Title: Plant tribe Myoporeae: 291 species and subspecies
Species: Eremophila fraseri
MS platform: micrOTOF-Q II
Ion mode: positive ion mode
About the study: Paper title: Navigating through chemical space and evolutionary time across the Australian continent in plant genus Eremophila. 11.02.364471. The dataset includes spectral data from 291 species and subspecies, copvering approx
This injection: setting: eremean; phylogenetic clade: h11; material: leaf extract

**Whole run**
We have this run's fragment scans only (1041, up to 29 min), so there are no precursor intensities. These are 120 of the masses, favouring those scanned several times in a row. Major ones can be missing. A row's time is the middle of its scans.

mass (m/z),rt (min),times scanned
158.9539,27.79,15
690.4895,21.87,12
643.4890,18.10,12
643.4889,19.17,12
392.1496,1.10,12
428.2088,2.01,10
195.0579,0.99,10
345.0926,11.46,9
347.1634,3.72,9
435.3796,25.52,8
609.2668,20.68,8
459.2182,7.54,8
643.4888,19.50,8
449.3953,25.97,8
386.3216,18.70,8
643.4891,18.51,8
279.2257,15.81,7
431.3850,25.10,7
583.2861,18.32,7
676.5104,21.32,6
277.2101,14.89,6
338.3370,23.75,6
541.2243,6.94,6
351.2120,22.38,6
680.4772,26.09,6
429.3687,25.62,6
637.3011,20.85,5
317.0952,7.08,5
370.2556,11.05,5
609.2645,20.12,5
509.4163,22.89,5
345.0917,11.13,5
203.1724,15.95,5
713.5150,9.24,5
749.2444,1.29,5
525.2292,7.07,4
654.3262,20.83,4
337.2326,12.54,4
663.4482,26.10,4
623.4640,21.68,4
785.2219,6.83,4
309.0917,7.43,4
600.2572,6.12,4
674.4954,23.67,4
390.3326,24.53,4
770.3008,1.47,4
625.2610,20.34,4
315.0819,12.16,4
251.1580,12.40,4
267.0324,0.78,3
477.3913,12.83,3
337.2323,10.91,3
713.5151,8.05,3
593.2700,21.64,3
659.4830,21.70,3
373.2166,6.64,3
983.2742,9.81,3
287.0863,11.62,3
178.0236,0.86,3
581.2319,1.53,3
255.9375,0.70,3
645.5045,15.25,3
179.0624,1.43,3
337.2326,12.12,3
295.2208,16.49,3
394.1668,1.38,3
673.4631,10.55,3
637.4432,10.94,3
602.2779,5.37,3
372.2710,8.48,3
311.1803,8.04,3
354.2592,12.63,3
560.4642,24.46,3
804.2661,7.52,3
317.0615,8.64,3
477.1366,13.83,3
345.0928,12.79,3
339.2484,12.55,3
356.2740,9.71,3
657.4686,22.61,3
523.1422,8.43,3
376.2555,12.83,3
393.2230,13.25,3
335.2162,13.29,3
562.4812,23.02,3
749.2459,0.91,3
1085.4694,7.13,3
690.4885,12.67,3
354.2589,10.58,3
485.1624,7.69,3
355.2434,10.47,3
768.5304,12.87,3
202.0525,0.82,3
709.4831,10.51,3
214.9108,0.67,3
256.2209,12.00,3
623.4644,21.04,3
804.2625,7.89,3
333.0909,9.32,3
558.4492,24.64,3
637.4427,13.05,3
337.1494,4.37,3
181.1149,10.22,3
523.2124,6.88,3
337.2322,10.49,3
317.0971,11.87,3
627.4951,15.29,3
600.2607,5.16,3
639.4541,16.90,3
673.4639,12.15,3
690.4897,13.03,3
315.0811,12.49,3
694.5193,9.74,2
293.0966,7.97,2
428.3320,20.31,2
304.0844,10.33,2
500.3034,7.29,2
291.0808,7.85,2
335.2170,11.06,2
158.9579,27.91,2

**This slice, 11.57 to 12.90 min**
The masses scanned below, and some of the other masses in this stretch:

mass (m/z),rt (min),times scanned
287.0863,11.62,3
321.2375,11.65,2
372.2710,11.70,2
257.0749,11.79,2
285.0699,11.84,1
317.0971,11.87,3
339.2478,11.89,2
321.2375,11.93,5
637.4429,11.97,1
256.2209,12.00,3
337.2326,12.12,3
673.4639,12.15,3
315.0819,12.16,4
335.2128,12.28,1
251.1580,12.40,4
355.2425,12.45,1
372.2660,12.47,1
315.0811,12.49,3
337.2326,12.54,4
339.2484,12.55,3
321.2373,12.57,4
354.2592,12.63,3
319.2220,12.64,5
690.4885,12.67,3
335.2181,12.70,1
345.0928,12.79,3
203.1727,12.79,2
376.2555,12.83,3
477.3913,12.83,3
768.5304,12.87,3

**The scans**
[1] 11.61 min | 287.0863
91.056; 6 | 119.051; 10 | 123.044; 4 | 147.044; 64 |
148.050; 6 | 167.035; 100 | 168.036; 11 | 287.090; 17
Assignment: [M+H]+ of C16H14O5, probably Sakuranetin, COc1cc(O)c2c(c1)OC(c1ccc(O)cc1)CC2=O. Class: Flavonoids.
Chance of each structure for C16H14O5 [M+H]+:
Sakuranetin, COc1cc(O)c2c(c1)OC(c1ccc(O)cc1)CC2=O (0.73)
something else (0.27)
Peak assignments:
m/z 91.056 C7H7+ benzyl/tropylium
m/z 123.044 C7H7O2+
m/z 147.044 C9H7O2+
m/z 167.035 C8H7O4+
m/z 287.090 precursor

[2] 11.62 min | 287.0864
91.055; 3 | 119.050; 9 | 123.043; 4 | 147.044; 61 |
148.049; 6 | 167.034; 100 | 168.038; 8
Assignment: Tentatively Sakuranetin, COc1cc(O)c2c(c1)OC(c1ccc(O)cc1)CC2=O or a related isomer (C16H14O5, [M+H]+).
Chance of each structure for C16H14O5 [M+H]+:
Sakuranetin, COc1cc(O)c2c(c1)OC(c1ccc(O)cc1)CC2=O (0.11)
something else (0.89)
Peak assignments:
m/z 119.050 C8H7O+
m/z 147.044 C9H7O2+
m/z 167.034 C8H7O4+

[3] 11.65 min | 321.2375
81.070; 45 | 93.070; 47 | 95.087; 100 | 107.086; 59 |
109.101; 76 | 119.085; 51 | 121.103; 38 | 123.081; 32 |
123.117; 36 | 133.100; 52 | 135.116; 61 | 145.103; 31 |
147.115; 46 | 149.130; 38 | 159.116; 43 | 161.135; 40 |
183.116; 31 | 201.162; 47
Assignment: The ion is C20H33O3+.
Peak assignments:
m/z 81.070 C6H9+
m/z 93.070 C7H9+
m/z 95.087 C7H11+
m/z 107.086 C8H11+
m/z 109.101 C8H13+
m/z 119.085 C9H11+
m/z 123.081 C8H11O+
m/z 123.117 C9H15+
m/z 133.100 C10H13+
m/z 135.116 C10H15+
m/z 147.115 C11H15+
m/z 159.116 C12H15+
m/z 201.162 C15H21+

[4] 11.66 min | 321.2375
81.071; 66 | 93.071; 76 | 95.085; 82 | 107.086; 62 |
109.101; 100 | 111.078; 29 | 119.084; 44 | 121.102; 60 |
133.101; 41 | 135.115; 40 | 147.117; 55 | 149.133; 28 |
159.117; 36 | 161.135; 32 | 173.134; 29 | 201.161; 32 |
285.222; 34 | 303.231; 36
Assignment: Best ion formula, uncertain: C18H34NaO3+.
Peak assignments:
m/z 81.071 C6H9+
m/z 93.071 C7H9+
m/z 95.085 C7H11+
m/z 107.086 C8H11+
m/z 109.101 C8H13+
m/z 111.078 C5H12NaO+
m/z 121.102 C9H13+
m/z 133.101 C10H13+
m/z 147.117 C11H15+
m/z 149.133 C11H17+
m/z 159.117 C12H15+
m/z 173.134 C13H17+
m/z 303.231 C18H32NaO2+ (loss of H2O)

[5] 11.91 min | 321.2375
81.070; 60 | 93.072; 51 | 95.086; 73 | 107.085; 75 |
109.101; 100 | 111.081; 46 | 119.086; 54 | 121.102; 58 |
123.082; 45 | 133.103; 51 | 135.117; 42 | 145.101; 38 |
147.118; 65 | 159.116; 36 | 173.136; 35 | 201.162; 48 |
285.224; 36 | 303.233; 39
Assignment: Best ion formula, uncertain: C18H34NaO3+. The call may need more than this one scan.
Peak assignments:
m/z 81.070 C6H9+
m/z 93.072 C7H9+
m/z 95.086 C7H11+
m/z 107.085 C8H11+
m/z 109.101 C8H13+
m/z 111.081 C7H11O+
m/z 119.086 C9H11+
m/z 121.102 C9H13+
m/z 123.082 C8H11O+
m/z 133.103 C10H13+
m/z 135.117 C10H15+
m/z 145.101 C11H13+
m/z 147.118 C11H15+

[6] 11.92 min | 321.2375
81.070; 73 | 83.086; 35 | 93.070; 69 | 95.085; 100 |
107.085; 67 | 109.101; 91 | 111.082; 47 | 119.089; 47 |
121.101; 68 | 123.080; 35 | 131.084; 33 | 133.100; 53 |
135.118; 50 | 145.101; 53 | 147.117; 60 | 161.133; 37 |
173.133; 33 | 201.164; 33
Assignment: Best ion formula, uncertain: C18H34NaO3+. The call may need more than this one scan.
Peak assignments:
m/z 81.070 C6H9+
m/z 83.086 C6H11+
m/z 93.070 C7H9+
m/z 95.085 C7H11+
m/z 111.082 C7H11O+
m/z 121.101 C9H13+
m/z 123.080 C8H11O+
m/z 135.118 C10H15+
m/z 145.101 C11H13+
m/z 147.117 C11H15+
m/z 161.133 C12H17+
m/z 173.133 C13H17+
m/z 201.164 C15H21+

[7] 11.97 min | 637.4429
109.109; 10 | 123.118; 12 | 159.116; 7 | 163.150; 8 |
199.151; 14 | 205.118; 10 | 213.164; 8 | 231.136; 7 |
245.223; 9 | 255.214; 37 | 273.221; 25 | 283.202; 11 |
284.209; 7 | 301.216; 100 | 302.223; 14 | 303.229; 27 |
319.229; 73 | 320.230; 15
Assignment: Best ion formula, uncertain: C40H61O6+.
Peak assignments:
m/z 123.118 C9H15+
m/z 159.116 C12H15+
m/z 213.164 C16H21+
m/z 231.136 C15H19O2+
m/z 245.223 C18H29+
m/z 273.221 C19H29O+
m/z 283.202 C20H27O+
m/z 301.216 C20H29O2+
m/z 303.229 C20H31O2+
m/z 319.229 C20H31O3+

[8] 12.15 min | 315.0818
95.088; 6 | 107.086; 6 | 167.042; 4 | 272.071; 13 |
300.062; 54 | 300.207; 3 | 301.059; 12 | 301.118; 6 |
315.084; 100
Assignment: Best ion formula, uncertain: C17H15O6+.

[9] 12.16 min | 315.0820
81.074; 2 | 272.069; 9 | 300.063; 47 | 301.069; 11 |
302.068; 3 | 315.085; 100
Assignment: Reads as metal adduct ion.

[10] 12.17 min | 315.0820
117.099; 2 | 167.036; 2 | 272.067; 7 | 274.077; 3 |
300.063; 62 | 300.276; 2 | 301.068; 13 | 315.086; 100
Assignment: Reads as metal adduct ion.

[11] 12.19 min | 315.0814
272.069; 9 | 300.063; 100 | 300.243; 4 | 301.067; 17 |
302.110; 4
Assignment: Reads as metal adduct ion.

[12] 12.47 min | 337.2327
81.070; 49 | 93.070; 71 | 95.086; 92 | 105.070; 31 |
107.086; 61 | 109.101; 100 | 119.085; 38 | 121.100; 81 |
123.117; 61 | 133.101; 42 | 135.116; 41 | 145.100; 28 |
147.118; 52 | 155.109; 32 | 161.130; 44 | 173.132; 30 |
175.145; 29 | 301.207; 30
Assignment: The ion is C20H33O4+.
Peak assignments:
m/z 81.070 C6H9+
m/z 93.070 C7H9+
m/z 95.086 C7H11+
m/z 105.070 C8H9+
m/z 107.086 C8H11+
m/z 109.101 C8H13+
m/z 119.085 C9H11+
m/z 121.100 C9H13+
m/z 123.117 C9H15+
m/z 133.101 C10H13+
m/z 135.116 C10H15+
m/z 145.100 C11H13+
m/z 147.118 C11H15+
m/z 161.130 C12H17+
m/z 173.132 C13H17+

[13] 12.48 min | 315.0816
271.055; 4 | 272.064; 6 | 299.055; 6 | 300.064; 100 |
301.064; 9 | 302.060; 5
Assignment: Reads as metal adduct ion.

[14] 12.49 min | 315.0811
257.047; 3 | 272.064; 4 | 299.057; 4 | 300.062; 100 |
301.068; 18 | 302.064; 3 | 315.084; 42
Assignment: Reads as metal adduct ion.

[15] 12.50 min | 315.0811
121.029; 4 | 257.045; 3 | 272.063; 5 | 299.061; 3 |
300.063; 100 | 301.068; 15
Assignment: Reads as metal adduct ion.

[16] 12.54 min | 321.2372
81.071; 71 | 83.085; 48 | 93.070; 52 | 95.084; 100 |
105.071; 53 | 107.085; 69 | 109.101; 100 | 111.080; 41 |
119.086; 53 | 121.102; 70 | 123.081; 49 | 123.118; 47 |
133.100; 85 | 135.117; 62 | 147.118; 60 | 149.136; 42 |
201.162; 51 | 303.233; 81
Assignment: C20H33O3+; most likely C20H32O3 as [M+H]+. No structure assigned.
Peak assignments:
m/z 81.071 C6H9+
m/z 83.085 C6H11+
m/z 93.070 C7H9+
m/z 95.084 C7H11+
m/z 105.071 C8H9+
m/z 107.085 C8H11+
m/z 109.101 C8H13+
m/z 111.080 C7H11O+
m/z 119.086 C9H11+
m/z 121.102 C9H13+
m/z 123.081 C8H11O+
m/z 123.118 C9H15+
m/z 133.100 C10H13+
m/z 135.117 C10H15+
m/z 147.118 C11H15+
m/z 201.162 C15H21+
m/z 303.233 C20H31O2+ (loss of H2O)

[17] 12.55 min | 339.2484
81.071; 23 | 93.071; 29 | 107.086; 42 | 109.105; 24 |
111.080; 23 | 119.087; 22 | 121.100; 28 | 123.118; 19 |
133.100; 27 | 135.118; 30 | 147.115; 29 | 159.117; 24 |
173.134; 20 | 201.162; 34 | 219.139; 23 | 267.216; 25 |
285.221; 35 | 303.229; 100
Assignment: Best ion formula, uncertain: C20H35O4+. Another ion of the same compound would help confirm this.
Peak assignments:
m/z 81.071 C6H9+
m/z 93.071 C7H9+
m/z 107.086 C8H11+
m/z 111.080 C7H11O+
m/z 119.087 C9H11+
m/z 121.100 C9H13+
m/z 123.118 C9H15+
m/z 133.100 C10H13+
m/z 135.118 C10H15+
m/z 147.115 C11H15+
m/z 159.117 C12H15+
m/z 173.134 C13H17+
m/z 285.221 C20H29O+ (loss of 3 H2O)
m/z 303.229 C20H31O2+ (loss of 2 H2O)

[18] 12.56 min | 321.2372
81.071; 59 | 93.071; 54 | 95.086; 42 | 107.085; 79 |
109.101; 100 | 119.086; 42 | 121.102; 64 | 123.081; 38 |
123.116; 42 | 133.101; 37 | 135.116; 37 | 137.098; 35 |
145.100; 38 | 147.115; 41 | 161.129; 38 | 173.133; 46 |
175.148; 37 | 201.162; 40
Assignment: The ion is C20H33O3+.
Peak assignments:
m/z 81.071 C6H9+
m/z 93.071 C7H9+
m/z 95.086 C7H11+
m/z 107.085 C8H11+
m/z 109.101 C8H13+
m/z 119.086 C9H11+
m/z 121.102 C9H13+
m/z 123.081 C8H11O+
m/z 123.116 C9H15+
m/z 133.101 C10H13+
m/z 135.116 C10H15+
m/z 137.098 C9H13O+
m/z 145.100 C11H13+
m/z 147.115 C11H15+
m/z 173.133 C13H17+
m/z 175.148 C13H19+
m/z 201.162 C15H21+

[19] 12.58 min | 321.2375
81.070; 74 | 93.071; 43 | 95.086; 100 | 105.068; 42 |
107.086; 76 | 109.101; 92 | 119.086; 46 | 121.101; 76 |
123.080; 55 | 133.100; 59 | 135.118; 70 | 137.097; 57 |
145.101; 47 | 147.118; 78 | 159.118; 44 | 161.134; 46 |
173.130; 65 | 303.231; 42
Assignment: Best ion formula, uncertain: C18H34NaO3+. The call may need more than this one scan.
Peak assignments:
m/z 81.070 C6H9+
m/z 93.071 C7H9+
m/z 95.086 C7H11+
m/z 107.086 C8H11+
m/z 109.101 C8H13+
m/z 119.086 C9H11+
m/z 121.101 C9H13+
m/z 135.118 C10H15+
m/z 137.097 C9H13O+
m/z 145.101 C11H13+
m/z 147.118 C11H15+
m/z 159.118 C12H15+
m/z 161.134 C12H17+
m/z 303.231 C18H32NaO2+ (loss of H2O)

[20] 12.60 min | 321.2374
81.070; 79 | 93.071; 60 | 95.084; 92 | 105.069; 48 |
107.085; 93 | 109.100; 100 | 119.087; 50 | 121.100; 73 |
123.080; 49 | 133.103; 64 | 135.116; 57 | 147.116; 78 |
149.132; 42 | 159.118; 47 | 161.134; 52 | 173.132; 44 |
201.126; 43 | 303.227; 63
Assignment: Best ion formula, uncertain: C18H34NaO3+. The call may need more than this one scan.
Peak assignments:
m/z 81.070 C6H9+
m/z 93.071 C7H9+
m/z 119.087 C9H11+
m/z 123.080 C8H11O+
m/z 133.103 C10H13+
m/z 135.116 C10H15+
m/z 147.116 C11H15+
m/z 159.118 C12H15+
m/z 161.134 C12H17+
m/z 173.132 C13H17+
m/z 303.227 C18H32NaO2+ (loss of H2O)

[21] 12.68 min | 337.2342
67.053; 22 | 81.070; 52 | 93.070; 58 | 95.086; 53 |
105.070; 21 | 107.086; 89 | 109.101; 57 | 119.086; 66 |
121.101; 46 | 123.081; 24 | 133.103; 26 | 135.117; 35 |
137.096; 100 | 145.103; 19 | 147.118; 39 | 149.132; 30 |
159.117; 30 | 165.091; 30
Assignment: The ion is C20H33O4+. Another ion of the same compound would help confirm this.
Peak assignments:
m/z 67.053 C5H7+
m/z 81.070 C6H9+
m/z 93.070 C7H9+
m/z 95.086 C7H11+
m/z 105.070 C8H9+
m/z 107.086 C8H11+
m/z 109.101 C8H13+
m/z 119.086 C9H11+
m/z 121.101 C9H13+
m/z 123.081 C8H11O+
m/z 135.117 C10H15+
m/z 137.096 C9H13O+
m/z 145.103 C11H13+
m/z 147.118 C11H15+
m/z 149.132 C11H17+
m/z 159.117 C12H15+
m/z 165.091 C10H13O2+

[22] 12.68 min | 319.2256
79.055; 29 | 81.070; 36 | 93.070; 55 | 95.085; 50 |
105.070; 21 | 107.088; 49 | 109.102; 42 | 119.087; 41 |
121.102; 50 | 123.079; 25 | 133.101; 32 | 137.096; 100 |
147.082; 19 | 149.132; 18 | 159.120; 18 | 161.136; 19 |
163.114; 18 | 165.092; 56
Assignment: The ion is C20H31O3+.
Peak assignments:
m/z 79.055 C6H7+
m/z 81.070 C6H9+
m/z 93.070 C7H9+
m/z 95.085 C7H11+
m/z 105.070 C8H9+
m/z 109.102 C8H13+
m/z 119.087 C9H11+
m/z 121.102 C9H13+
m/z 123.079 C8H11O+
m/z 133.101 C10H13+
m/z 137.096 C9H13O+
m/z 147.082 C10H11O+
m/z 149.132 C11H17+
m/z 165.092 C10H13O2+

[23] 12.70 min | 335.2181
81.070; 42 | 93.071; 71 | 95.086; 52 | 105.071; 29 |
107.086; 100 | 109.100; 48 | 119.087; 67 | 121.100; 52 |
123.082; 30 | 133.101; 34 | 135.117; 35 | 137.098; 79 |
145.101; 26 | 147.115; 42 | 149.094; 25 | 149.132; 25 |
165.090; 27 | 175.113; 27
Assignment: Best ion formula, uncertain: C20H31O4+. Another ion of the same compound would help confirm this.
Peak assignments:
m/z 81.070 C6H9+
m/z 93.071 C7H9+
m/z 95.086 C7H11+
m/z 105.071 C8H9+
m/z 107.086 C8H11+
m/z 109.100 C8H13+
m/z 121.100 C9H13+
m/z 123.082 C8H11O+
m/z 133.101 C10H13+
m/z 135.117 C10H15+
m/z 137.098 C9H13O+
m/z 145.101 C11H13+
m/z 147.115 C11H15+
m/z 149.132 C11H17+
m/z 165.090 C10H13O2+
m/z 175.113 C12H15O+

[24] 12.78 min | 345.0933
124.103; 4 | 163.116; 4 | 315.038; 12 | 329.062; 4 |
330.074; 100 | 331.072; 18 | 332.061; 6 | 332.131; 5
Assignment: [M+H]+ of C18H16O7; probably Eupatilin, COc1ccc(-c2cc(=O)c3c(O)c(OC)c(O)cc3o2)cc1OC or a near isomer. A better scan would help confirm this.
Chance of each structure for C18H16O7 [M+H]+:
Eupatilin, COc1ccc(-c2cc(=O)c3c(O)c(OC)c(O)cc3o2)cc1OC (0.29)
Cirsilineol, COc1cc(-c2cc(=O)c3c(O)c(OC)c(OC)cc3o2)ccc1O (0.04)
something else (0.67)

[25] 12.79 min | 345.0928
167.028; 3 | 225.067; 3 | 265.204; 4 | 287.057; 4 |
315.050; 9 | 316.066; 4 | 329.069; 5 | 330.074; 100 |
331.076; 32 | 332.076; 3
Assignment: [M+H]+ of C18H16O7; probably Eupatilin, COc1ccc(-c2cc(=O)c3c(O)c(OC)c(O)cc3o2)cc1OC or a near isomer. Class: Flavonoids.
Chance of each structure for C18H16O7 [M+H]+:
Eupatilin, COc1ccc(-c2cc(=O)c3c(O)c(OC)c(O)cc3o2)cc1OC (0.31)
Cirsilineol, COc1cc(-c2cc(=O)c3c(O)c(OC)c(OC)cc3o2)ccc1O (0.04)
something else (0.65)
Peak assignments:
m/z 315.050 C16H11O7+ (loss of C2H6)

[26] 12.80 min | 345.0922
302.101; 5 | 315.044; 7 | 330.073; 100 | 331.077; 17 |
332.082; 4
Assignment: [M+H]+ of C18H16O7; probably Eupatilin, COc1ccc(-c2cc(=O)c3c(O)c(OC)c(O)cc3o2)cc1OC or a near isomer. A better scan would help confirm this.
Chance of each structure for C18H16O7 [M+H]+:
Eupatilin, COc1ccc(-c2cc(=O)c3c(O)c(OC)c(O)cc3o2)cc1OC (0.29)
Cirsilineol, COc1cc(-c2cc(=O)c3c(O)c(OC)c(OC)cc3o2)ccc1O (0.04)
something else (0.67)

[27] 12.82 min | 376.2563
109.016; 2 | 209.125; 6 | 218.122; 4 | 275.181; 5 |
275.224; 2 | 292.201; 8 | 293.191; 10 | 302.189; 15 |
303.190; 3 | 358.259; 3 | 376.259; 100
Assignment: Best ion formula, uncertain: C21H34N3O3+.

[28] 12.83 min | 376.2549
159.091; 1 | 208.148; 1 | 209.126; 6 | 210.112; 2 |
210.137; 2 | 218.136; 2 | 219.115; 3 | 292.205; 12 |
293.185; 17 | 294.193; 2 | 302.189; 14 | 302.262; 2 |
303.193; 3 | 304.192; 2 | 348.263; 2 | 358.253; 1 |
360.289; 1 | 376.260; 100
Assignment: Tentatively CC(C)(C)C(=O)Nc1cc(NC(=O)C(C)(C)C)cc(NC(=O)C(C)(C)C)c1 or a related isomer (C21H33N3O3, [M+H]+).
Chance of each structure for C21H33N3O3 [M+H]+:
CC(C)(C)C(=O)Nc1cc(NC(=O)C(C)(C)C)cc(NC(=O)C(C)(C)C)c1 (0.43)
N-[3,5-bis(2-methylbutanoylamino)phenyl]-2-methylbutanamide, CCC(C)C(=O)Nc1cc(NC(=O)C(C)CC)cc(NC(=O)C(C)CC)c1 (0.10)
CC(C)(C)C(=O)Nc1ccc(NC(=O)C(C)(C)C)c(NC(=O)C(C)(C)C)c1 (0.03)
something else (0.44)
Peak assignments:
m/z 159.091 C10H11N2+
m/z 209.126 C11H17N2O2+
m/z 210.112 C11H16NO3+
m/z 219.115 C12H15N2O2+
m/z 293.185 C16H25N2O3+ (loss of C5H9N)
m/z 302.189 C17H24N3O2+ (loss of C4H10O)
m/z 302.262 C19H32N3+ (loss of C2H2O3)
m/z 348.263 C20H34N3O2+ (loss of CO)
m/z 376.260 precursor

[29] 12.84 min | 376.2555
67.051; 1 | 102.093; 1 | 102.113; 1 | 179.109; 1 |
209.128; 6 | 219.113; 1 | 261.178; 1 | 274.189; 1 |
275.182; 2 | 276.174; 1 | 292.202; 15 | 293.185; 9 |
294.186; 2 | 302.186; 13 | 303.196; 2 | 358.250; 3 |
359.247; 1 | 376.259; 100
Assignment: Best ion formula, uncertain: C21H34N3O3+.
Chance of each structure for C21H33N3O3 [M+H]+:
CC(C)(C)C(=O)Nc1cc(NC(=O)C(C)(C)C)cc(NC(=O)C(C)(C)C)c1 (0.43)
CC(C)CC(=O)Nc1cc(NC(=O)C(C)(C)C)cc(NC(=O)C(C)(C)C)c1 (0.04)
something else (0.53)
Peak assignments:
m/z 209.128 C11H17N2O2+
m/z 219.113 C12H15N2O2+
m/z 274.189 C16H24N3O+
m/z 276.174 C20H22N+
m/z 292.202 C16H26N3O2+ (loss of C5H8O)
m/z 293.185 C16H25N2O3+ (loss of C5H9N)
m/z 302.186 C17H24N3O2+ (loss of C4H10O)
m/z 303.196 C19H27O3+ (loss of C2H7N3)
m/z 358.250 C21H32N3O2+ (loss of H2O)
m/z 376.259 precursor

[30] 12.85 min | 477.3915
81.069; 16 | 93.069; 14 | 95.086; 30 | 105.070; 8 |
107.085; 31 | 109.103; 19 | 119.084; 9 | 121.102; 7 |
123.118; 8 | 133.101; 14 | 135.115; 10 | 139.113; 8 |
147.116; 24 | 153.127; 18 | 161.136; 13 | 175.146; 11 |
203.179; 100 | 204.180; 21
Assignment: Best ion formula, uncertain: C30H53O4+. A better scan would help confirm this.
Peak assignments:
m/z 81.069 C6H9+
m/z 93.069 C7H9+
m/z 95.086 C7H11+
m/z 105.070 C8H9+
m/z 107.085 C8H11+
m/z 109.103 C8H13+
m/z 119.084 C9H11+
m/z 121.102 C9H13+
m/z 123.118 C9H15+
m/z 133.101 C10H13+
m/z 135.115 C10H15+
m/z 139.113 C9H15O+
m/z 147.116 C11H15+
m/z 153.127 C10H17O+
m/z 175.146 C13H19+
m/z 203.179 C15H23+

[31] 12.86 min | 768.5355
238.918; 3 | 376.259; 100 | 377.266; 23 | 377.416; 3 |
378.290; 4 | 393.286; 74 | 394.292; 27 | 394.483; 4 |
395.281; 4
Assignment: Comes out with scan 28, and the two masses fit one molecule, C21H33N3O3, as [M+H]+ there and [2M+NH4]+ here. So this ion is probably C42H70N7O6+.

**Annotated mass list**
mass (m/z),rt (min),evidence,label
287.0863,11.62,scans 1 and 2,"likely Sakuranetin, C16H14O5 [M+H]+"
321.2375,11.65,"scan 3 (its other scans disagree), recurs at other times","C20H33O3+ (perhaps background, or a peak's tail)"
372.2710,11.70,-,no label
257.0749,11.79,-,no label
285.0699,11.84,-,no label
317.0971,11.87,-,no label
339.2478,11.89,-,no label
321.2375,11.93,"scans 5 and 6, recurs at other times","tentatively C18H34NaO3+ (perhaps background, or a peak's tail)"
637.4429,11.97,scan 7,tentatively C40H61O6+
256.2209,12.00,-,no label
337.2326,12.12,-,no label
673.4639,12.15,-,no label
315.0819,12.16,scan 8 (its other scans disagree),tentatively C17H15O6+
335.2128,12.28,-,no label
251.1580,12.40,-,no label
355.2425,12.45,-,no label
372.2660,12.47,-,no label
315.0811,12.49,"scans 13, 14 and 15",probably a metal adduct ion
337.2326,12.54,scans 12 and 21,C20H33O4+
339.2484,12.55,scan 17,tentatively C20H35O4+
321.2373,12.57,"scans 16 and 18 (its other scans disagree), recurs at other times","probably C20H32O3 [M+H]+ (perhaps background, or a peak's tail)"
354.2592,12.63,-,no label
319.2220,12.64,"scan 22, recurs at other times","C20H31O3+ (perhaps background, or a peak's tail)"
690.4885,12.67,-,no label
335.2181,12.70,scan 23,tentatively C20H31O4+
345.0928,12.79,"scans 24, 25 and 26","likely Eupatilin or an isomer, C18H16O7 [M+H]+"
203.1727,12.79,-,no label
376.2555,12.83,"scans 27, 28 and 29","tentatively CC(C)(C)C(=O)Nc1cc(NC(=O)C(C)(C)C)cc(NC(=O)C(C)(C)C)c1 or an isomer, C21H33N3O3 [M+H]+, usually a lab contaminant"
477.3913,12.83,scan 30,tentatively C30H53O4+
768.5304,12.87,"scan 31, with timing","probably [2M+NH4]+ of the molecule that gives 376.2555 (C21H33N3O3), usually a lab contaminant"

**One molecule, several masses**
- At 12.83 min, 2 masses probably come from one molecule, tentatively CC(C)(C)C(=O)Nc1cc(NC(=O)C(C)(C)C)cc(NC(=O)C(C)(C)C)c1 or an isomer (C21H33N3O3), usually a lab contaminant: 376.2555 [M+H]+ and 768.5304 [2M+NH4]+.